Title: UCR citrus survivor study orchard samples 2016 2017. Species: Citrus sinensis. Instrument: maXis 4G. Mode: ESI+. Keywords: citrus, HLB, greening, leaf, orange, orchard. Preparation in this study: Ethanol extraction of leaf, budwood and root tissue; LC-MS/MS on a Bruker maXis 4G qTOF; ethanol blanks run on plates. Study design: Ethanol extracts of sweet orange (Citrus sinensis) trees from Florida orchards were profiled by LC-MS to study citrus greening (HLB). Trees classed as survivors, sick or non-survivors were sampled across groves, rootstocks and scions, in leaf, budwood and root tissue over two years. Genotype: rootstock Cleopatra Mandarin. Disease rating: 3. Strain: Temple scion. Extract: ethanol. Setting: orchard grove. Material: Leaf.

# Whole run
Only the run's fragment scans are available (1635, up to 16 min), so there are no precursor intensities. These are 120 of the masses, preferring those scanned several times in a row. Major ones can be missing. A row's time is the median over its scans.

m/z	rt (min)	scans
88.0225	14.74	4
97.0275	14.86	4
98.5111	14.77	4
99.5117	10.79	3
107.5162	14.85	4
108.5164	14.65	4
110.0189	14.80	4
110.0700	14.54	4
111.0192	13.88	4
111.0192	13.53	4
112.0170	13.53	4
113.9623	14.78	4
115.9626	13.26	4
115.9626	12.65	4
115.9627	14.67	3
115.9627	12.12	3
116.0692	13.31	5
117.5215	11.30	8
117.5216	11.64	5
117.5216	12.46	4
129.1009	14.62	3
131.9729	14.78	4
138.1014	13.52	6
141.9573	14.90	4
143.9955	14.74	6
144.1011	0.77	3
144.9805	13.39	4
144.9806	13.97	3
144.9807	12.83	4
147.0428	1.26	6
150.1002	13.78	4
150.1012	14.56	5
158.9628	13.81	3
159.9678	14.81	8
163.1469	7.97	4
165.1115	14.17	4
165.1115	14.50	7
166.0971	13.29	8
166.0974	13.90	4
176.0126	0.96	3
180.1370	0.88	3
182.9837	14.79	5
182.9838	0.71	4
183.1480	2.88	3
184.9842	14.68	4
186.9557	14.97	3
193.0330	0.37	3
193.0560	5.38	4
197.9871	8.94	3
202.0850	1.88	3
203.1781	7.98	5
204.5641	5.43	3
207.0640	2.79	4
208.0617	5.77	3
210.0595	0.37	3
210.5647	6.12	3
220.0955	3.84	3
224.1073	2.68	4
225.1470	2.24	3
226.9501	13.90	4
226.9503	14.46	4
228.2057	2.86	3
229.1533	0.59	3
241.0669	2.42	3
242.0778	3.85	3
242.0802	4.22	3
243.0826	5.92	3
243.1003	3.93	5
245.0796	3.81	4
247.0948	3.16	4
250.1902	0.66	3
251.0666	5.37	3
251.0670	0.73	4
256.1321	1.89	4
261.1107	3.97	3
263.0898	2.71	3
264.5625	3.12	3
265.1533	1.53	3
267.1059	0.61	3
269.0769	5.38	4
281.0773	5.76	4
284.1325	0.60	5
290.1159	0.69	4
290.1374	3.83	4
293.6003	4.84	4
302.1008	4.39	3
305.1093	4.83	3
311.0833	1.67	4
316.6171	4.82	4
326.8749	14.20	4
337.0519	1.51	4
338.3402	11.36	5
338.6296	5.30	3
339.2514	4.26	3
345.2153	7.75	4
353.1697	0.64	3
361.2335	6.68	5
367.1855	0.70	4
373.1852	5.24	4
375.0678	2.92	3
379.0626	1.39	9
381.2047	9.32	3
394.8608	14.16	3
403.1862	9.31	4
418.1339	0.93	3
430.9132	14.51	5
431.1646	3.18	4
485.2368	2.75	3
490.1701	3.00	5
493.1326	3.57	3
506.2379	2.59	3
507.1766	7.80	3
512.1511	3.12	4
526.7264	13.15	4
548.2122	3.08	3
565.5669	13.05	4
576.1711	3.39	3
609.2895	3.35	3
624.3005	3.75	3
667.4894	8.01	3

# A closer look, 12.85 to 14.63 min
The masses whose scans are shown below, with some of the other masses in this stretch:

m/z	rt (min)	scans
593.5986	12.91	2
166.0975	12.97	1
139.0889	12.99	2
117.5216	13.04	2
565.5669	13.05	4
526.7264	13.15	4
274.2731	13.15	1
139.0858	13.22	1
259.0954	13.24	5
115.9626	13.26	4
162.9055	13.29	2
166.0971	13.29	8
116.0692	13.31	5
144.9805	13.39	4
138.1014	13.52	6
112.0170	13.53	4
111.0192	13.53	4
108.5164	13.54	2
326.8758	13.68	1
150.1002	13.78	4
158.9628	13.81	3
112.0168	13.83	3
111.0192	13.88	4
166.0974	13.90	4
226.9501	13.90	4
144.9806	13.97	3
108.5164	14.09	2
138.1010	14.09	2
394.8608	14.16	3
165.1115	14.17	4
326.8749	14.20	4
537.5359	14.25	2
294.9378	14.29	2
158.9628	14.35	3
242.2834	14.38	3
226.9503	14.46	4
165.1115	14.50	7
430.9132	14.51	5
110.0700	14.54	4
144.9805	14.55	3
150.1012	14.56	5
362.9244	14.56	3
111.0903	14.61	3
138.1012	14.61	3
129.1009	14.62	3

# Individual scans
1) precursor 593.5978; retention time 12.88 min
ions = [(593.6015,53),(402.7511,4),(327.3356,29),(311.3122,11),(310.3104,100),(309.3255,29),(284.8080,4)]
Tentative formulas, best first: C38H77N2O2+, score 0.60. The first would be C38H76N2O2 as [M+H]+. If C38H77N2O2+: fragment formulas: 327.3356 C20H43N2O+, 310.3104 C20H40NO+, 309.3255 C20H41N2+.

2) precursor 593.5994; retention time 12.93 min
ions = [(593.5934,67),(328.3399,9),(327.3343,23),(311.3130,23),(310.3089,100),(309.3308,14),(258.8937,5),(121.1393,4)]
[M+H]+ of C38H76N2O2; a weak lead is CCCCCCCCCCCCCCCCCC(=O)NCCNC(=O)CCCCCCCCCCCCCCCCC or something close to it. Class: Fatty Acyls.
Peaks: 310.3089 = C20H40NO+; 327.3343 = C20H43N2O+; 593.5934 = precursor

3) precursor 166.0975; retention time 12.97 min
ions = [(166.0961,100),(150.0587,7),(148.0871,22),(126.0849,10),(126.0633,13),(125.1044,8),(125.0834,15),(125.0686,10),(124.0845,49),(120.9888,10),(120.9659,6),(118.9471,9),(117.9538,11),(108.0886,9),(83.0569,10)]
Best ion formula, uncertain: C8H12N3O+.

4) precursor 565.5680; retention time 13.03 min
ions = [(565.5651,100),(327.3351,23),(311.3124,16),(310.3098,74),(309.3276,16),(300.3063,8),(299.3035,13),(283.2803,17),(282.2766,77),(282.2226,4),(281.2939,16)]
Likely N-[2-(hexadecanoylamino)ethyl]octadecanamide, CCCCCCCCCCCCCCCCCC(=O)NCCNC(=O)CCCCCCCCCCCCCCC or a close isomer (C36H72N2O2, [M+H]+).
Peaks: 281.2939 = C18H37N2+; 282.2766 = C18H36NO+; 299.3035 = C18H39N2O+; 310.3098 = C20H40NO+; 327.3351 = C20H43N2O+; 565.5651 = precursor

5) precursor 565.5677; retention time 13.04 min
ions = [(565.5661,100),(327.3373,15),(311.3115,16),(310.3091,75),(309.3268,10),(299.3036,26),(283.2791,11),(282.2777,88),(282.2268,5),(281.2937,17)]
Likely N-[2-(hexadecanoylamino)ethyl]octadecanamide, CCCCCCCCCCCCCCCCCC(=O)NCCNC(=O)CCCCCCCCCCCCCCC or a close isomer (C36H72N2O2, [M+H]+).
Peaks: 281.2937 = C18H37N2+; 282.2777 = C18H36NO+; 299.3036 = C18H39N2O+; 309.3268 = C20H41N2+; 310.3091 = C20H40NO+; 327.3373 = C20H43N2O+; 565.5661 = precursor

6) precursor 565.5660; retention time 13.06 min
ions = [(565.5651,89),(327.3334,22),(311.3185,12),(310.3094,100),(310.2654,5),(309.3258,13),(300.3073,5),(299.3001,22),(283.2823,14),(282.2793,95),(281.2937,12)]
Likely N-[2-(hexadecanoylamino)ethyl]octadecanamide, CCCCCCCCCCCCCCCCCC(=O)NCCNC(=O)CCCCCCCCCCCCCCC or a close isomer (C36H72N2O2, [M+H]+).
Peaks: 281.2937 = C18H37N2+; 282.2793 = C18H36NO+; 309.3258 = C20H41N2+; 310.3094 = C20H40NO+; 327.3334 = C20H43N2O+; 565.5651 = precursor

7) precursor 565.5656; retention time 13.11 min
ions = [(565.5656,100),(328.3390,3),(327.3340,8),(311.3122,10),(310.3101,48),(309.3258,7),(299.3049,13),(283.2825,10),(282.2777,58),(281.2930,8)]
Likely N-[2-(hexadecanoylamino)ethyl]octadecanamide, CCCCCCCCCCCCCCCCCC(=O)NCCNC(=O)CCCCCCCCCCCCCCC or a close isomer (C36H72N2O2, [M+H]+). Class: Fatty Acyls.
Peaks: 281.2930 = C18H37N2+; 282.2777 = C18H36NO+; 299.3049 = C18H39N2O+; 309.3258 = C20H41N2+; 310.3101 = C20H40NO+; 327.3340 = C20H43N2O+; 565.5656 = precursor

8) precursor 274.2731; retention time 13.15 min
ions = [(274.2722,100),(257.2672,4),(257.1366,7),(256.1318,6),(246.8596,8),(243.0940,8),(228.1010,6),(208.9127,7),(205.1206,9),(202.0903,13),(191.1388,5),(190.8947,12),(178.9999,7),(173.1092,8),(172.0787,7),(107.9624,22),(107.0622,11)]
Best ion formula, uncertain: C16H36NO2+. This scan alone may not settle the call.

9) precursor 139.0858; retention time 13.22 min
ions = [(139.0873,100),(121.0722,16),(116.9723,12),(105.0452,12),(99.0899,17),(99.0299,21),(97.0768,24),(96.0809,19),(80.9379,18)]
Best ion formula, uncertain: C7H11N2O+.
Ranked candidates for C7H10N2O [M+H]+: 3,3a,4,5-tetrahydro-1H-pyrazolo[1,5-a]pyridin-2-one, O=C1CC2CCC=CN2N1 (0.26); other (0.74)
Peaks: 96.0809 = C6H10N+; 97.0768 = C5H9N2+; 105.0452 = C6H5N2+

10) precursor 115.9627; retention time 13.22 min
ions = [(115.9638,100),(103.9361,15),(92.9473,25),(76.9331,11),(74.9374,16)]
Likely inorganic or metal-containing ion. This scan alone may not settle the call.

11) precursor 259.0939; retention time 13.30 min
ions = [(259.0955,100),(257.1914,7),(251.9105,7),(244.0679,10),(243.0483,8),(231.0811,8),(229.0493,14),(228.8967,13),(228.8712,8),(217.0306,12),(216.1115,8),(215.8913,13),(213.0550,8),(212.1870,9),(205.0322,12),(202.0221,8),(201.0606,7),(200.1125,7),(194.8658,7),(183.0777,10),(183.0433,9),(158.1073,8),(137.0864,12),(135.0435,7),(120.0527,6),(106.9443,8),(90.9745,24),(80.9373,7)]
Best ion formula, uncertain: C15H15O4+. This scan alone may not settle the call.

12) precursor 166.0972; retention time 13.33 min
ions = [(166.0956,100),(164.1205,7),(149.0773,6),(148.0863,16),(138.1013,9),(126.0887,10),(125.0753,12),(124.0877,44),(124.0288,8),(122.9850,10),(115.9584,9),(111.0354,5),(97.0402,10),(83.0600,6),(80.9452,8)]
Ion C8H12N3O+, likely [M+H]+ of C8H11N3O; structure open.

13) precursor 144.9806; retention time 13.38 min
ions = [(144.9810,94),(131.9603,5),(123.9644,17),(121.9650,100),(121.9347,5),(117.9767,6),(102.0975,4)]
Likely inorganic or metal-containing ion.

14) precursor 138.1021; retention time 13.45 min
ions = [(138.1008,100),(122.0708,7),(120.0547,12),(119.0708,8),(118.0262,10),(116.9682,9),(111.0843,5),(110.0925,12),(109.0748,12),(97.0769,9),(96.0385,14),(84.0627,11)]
Composition C7H12N3+; not identified further. This scan alone may not settle the call.

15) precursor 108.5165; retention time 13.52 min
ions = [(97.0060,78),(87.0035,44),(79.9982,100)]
Likely inorganic or metal-containing ion. This scan alone may not settle the call.

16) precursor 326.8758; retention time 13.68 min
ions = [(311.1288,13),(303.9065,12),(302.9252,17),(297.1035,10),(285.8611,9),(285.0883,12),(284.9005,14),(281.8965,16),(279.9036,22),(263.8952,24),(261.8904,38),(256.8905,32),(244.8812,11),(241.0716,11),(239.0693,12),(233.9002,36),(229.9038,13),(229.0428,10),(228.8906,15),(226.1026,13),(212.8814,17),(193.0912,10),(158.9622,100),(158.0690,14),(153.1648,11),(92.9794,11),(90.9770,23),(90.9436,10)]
Likely inorganic or metal-containing ion. This scan alone may not settle the call.

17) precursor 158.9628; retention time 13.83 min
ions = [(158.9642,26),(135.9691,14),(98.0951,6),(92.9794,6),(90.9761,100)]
Likely salt cluster ion. This scan alone may not settle the call.

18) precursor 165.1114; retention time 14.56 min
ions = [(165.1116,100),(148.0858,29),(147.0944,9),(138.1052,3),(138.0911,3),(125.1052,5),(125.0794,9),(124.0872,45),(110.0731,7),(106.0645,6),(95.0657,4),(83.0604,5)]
Fragments with one fitting formula: 106.0645 C7H8N+, 83.0604 C4H7N2+.

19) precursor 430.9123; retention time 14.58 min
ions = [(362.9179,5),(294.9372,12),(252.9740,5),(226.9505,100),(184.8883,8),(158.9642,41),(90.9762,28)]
Likely salt cluster ion.

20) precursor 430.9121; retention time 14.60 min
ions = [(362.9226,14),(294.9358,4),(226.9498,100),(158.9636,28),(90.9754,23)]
Likely salt cluster ion.

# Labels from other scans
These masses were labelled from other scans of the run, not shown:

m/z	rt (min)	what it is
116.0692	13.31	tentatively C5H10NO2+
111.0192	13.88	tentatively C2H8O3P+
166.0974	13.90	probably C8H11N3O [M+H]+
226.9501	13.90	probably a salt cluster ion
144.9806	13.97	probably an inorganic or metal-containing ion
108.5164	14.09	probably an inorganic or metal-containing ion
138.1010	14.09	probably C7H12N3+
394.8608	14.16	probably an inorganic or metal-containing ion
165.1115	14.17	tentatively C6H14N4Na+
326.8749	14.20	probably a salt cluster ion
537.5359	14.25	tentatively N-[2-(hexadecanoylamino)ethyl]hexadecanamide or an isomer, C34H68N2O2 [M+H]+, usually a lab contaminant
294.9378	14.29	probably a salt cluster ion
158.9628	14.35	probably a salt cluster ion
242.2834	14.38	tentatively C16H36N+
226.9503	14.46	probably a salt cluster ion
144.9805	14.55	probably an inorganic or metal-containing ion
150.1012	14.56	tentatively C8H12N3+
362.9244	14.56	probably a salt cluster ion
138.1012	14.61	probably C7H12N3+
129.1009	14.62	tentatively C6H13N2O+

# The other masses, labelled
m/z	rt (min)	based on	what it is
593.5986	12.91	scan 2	tentatively CCCCCCCCCCCCCCCCCC(=O)NCCNC(=O)CCCCCCCCCCCCCCCCC or an isomer, C38H76N2O2 [M+H]+, usually a lab contaminant
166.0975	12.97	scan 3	tentatively C8H12N3O+
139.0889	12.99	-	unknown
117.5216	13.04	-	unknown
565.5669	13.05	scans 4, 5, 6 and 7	likely N-[2-(hexadecanoylamino)ethyl]octadecanamide or an isomer, C36H72N2O2 [M+H]+, usually a lab contaminant
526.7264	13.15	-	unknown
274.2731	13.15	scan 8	tentatively C16H36NO2+
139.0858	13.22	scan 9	tentatively C7H11N2O+
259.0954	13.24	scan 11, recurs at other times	tentatively C15H15O4+ (perhaps background, or a peak's tail)
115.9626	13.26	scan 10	probably an inorganic or metal-containing ion
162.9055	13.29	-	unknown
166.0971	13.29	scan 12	probably C8H11N3O [M+H]+
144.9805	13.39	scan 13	probably an inorganic or metal-containing ion
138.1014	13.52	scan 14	probably C7H12N3+
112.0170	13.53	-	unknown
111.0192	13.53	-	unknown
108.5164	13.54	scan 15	probably an inorganic or metal-containing ion
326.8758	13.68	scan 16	probably an inorganic or metal-containing ion
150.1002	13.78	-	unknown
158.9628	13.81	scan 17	probably a salt cluster ion
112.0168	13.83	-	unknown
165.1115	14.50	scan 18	unknown
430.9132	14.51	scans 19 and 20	probably a salt cluster ion
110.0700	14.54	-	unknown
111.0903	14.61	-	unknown